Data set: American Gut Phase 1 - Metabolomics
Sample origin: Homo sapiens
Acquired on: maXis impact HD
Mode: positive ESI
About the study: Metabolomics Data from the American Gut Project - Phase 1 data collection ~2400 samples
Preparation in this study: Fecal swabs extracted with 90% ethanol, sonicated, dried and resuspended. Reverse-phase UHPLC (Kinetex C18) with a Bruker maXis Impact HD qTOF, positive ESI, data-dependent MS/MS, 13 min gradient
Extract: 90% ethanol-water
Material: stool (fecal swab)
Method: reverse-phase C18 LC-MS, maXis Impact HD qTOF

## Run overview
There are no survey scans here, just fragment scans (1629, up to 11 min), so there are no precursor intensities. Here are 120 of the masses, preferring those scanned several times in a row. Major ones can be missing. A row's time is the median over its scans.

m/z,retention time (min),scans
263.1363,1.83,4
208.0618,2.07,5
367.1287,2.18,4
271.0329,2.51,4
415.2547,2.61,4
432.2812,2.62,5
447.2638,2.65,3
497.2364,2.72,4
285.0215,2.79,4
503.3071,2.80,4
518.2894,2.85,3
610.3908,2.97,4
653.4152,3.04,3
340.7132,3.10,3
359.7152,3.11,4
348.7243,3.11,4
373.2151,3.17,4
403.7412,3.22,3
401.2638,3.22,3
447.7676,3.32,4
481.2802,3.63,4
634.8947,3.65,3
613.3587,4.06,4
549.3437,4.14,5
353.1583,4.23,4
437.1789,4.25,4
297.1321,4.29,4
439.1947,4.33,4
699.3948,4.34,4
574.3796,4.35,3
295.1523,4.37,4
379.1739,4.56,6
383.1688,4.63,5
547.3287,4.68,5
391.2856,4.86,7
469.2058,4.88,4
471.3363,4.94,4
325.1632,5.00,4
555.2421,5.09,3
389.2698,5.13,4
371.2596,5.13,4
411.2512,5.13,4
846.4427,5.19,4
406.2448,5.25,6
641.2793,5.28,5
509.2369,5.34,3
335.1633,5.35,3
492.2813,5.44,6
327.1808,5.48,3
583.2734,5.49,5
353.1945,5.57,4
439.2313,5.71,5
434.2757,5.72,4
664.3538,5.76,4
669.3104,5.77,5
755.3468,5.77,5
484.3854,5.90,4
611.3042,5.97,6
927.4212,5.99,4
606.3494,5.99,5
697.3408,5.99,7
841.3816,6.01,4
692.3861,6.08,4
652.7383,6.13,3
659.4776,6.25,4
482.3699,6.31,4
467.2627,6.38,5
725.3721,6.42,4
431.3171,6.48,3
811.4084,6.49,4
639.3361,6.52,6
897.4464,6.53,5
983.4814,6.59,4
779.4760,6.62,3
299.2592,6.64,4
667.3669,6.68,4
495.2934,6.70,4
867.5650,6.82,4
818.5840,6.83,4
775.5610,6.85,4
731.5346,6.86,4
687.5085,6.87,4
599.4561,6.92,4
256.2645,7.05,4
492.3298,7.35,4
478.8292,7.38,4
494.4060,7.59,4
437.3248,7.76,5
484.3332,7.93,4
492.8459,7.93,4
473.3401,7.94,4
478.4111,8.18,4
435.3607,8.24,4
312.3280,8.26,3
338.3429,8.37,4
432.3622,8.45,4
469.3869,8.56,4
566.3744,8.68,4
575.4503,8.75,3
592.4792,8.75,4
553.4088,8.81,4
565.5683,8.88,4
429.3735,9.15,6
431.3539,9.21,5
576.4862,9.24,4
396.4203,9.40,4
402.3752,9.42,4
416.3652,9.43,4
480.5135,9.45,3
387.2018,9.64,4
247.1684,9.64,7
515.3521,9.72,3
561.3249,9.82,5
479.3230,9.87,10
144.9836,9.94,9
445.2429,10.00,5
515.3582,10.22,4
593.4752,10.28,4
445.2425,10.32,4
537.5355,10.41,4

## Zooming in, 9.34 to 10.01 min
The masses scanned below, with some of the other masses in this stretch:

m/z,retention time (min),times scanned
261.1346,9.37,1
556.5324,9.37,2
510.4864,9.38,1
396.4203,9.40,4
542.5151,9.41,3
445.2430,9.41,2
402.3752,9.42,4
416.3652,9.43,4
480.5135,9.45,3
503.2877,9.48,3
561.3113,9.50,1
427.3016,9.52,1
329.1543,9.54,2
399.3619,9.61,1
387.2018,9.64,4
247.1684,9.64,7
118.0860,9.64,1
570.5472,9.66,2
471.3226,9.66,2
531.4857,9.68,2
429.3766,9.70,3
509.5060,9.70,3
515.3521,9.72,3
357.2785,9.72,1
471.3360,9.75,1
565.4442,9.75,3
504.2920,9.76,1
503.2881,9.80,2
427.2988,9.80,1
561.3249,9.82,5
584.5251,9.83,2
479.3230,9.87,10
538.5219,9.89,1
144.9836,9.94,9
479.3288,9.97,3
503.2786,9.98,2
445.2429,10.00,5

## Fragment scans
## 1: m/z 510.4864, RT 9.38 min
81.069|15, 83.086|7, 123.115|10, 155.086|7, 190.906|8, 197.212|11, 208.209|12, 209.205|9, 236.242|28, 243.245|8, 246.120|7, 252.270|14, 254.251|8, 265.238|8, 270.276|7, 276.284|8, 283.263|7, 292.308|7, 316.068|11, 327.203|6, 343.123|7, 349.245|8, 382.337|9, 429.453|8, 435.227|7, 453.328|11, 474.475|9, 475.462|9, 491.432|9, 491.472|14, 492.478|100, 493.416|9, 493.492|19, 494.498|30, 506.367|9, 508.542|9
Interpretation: Best ion formula, uncertain: C32H64NO3+.

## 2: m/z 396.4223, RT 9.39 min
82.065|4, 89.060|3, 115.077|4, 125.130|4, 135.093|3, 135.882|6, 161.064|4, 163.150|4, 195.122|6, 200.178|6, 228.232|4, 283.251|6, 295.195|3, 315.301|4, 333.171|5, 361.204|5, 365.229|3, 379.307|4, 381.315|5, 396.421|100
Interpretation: Best ion formula, uncertain: C26H54NO+. A better scan would help confirm this.

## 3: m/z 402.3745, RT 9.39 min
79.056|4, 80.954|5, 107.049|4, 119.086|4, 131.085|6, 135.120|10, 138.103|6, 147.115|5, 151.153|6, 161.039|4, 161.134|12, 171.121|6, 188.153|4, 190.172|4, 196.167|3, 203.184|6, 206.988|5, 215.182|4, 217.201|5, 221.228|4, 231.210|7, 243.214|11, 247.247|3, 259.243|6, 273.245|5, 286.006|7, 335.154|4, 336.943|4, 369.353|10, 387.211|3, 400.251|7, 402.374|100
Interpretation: Best ion formula, uncertain: C27H48NO+. A better scan would help confirm this.

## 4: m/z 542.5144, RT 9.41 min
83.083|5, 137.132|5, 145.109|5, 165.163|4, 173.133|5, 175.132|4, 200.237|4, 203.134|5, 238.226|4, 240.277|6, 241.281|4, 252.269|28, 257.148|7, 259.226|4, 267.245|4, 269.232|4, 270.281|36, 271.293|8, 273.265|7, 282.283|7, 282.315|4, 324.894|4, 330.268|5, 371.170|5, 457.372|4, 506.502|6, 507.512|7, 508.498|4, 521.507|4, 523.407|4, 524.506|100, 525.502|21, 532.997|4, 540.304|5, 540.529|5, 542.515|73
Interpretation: Ion C33H68NO4+, likely [M+H]+ of C33H67NO4; structure open. Estimated probability 0.88. Class: Sphingolipids.
Assigned peaks: 137.132 C10H17+ | 175.132 C9H19O3+ | 252.269 C17H34N+ | 524.506 C33H66NO3+ loss of H2O | 542.515 C33H68NO4+ precursor

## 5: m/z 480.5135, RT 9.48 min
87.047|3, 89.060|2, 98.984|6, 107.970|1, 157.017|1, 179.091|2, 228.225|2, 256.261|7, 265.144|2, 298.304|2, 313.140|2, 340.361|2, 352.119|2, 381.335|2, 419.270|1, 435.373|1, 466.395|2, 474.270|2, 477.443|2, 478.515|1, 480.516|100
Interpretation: Best ion formula, uncertain: C32H66NO+. A better scan would help confirm this.

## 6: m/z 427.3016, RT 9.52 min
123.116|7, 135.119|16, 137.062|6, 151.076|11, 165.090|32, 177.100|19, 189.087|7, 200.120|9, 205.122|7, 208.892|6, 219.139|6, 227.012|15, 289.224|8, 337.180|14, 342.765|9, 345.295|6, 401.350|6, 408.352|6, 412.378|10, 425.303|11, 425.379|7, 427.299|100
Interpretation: Low-mass fragments fit 151.076 C9H11O2+, 123.116 C9H15+.

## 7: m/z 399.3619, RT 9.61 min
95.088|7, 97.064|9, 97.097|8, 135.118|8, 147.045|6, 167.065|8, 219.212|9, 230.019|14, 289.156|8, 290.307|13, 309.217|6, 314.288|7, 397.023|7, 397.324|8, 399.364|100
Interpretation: The ion is C28H47O+. A better scan would help confirm this.

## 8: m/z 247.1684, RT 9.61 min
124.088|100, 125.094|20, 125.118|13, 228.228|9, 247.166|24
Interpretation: Best ion formula, uncertain: C16H23O2+. Estimated probability 0.79.

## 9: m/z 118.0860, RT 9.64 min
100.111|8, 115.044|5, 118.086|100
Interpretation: Best ion formula, uncertain: C5H12NO2+. A better scan would help confirm this.

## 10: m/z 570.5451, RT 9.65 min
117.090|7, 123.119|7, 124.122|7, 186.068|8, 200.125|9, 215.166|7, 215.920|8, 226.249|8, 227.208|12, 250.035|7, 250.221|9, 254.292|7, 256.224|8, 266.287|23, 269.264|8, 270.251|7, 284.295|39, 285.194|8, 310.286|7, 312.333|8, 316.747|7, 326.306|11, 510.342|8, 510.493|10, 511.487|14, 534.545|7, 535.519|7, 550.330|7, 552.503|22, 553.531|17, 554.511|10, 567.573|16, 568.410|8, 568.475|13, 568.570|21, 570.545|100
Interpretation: Best ion formula, uncertain: C35H72NO4+.

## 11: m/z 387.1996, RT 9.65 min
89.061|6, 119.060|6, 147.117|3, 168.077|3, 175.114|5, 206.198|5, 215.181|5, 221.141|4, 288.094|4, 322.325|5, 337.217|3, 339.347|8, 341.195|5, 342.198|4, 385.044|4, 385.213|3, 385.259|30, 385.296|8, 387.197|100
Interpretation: Low-mass fragments fit 147.117 C11H15+, 119.060 C7H7N2+.

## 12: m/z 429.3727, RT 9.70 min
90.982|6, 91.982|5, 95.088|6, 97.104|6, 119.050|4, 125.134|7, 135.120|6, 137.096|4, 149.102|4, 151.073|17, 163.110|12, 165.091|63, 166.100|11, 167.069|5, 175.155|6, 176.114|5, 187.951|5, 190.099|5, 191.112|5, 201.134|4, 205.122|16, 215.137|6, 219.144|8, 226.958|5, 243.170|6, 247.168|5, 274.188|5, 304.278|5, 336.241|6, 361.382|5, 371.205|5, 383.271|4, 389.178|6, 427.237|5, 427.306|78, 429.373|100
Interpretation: The ion is C29H49O2+.

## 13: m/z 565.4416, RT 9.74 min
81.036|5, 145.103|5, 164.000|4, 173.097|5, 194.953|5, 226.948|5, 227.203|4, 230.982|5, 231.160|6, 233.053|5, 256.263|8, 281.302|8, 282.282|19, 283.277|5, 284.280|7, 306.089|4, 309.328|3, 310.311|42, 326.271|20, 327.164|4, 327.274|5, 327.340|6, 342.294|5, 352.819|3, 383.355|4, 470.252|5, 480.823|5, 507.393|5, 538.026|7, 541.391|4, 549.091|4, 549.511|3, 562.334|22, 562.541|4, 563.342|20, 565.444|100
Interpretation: Best ion formula, uncertain: C32H62NaO6+. This ion alone may not settle the call.

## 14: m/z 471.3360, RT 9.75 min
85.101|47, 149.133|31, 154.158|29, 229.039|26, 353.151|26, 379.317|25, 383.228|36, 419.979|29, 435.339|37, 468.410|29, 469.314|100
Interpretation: Low-mass fragments fit 154.158 C10H20N+, 149.133 C11H17+, 85.101 C6H13+.

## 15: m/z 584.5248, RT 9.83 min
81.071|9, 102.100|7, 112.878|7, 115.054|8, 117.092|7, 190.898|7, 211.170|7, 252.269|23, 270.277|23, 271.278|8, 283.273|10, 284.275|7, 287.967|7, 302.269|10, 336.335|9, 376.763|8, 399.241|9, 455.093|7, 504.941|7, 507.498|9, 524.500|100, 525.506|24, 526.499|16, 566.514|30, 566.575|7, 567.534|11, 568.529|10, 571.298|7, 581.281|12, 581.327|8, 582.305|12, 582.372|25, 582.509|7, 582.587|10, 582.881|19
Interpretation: Best ion formula, uncertain: C35H70NO5+. Estimated probability 0.84.
Assigned peaks: 115.054 C9H7+ | 211.170 C13H23O2+ | 252.269 C17H34N+ | 270.277 C17H36NO+ | 302.269 C17H36NO3+ | 524.500 C33H66NO3+ loss of C2H4O2 | 566.514 C35H68NO4+ loss of H2O

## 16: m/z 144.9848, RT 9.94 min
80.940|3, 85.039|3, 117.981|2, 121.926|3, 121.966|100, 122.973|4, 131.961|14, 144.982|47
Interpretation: Likely inorganic or metal-containing ion. A better scan would help confirm this. Estimated probability 0.56.

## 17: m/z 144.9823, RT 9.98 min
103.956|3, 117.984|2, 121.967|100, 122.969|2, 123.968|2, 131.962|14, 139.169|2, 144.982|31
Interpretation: Likely inorganic or metal-containing ion. Estimated probability 0.80.

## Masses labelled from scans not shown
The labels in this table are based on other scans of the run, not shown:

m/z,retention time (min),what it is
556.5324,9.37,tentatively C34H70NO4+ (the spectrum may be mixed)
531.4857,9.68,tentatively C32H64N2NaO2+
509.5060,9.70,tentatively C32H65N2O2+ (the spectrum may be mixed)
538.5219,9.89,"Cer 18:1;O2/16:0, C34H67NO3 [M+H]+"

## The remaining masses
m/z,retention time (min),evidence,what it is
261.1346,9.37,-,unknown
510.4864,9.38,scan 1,tentatively C32H64NO3+
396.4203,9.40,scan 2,tentatively C26H54NO+
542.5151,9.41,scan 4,probably C33H67NO4 [M+H]+
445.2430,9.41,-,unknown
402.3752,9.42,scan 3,tentatively C27H48NO+
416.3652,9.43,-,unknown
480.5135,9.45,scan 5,tentatively C32H66NO+
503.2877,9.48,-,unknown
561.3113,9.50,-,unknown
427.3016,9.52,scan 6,unknown
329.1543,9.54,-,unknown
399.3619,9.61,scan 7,probably C28H47O+
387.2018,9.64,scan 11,unknown
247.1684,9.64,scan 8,tentatively C16H23O2+
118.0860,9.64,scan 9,tentatively C5H12NO2+
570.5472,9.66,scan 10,tentatively C35H72NO4+
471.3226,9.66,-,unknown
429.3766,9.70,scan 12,probably C29H49O2+
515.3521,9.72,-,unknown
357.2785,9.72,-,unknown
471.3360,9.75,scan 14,unknown
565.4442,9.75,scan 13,tentatively C32H62NaO6+
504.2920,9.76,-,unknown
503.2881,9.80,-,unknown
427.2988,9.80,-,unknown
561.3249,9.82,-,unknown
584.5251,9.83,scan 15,tentatively C35H70NO5+
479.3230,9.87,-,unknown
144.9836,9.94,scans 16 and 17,probably an inorganic or metal-containing ion
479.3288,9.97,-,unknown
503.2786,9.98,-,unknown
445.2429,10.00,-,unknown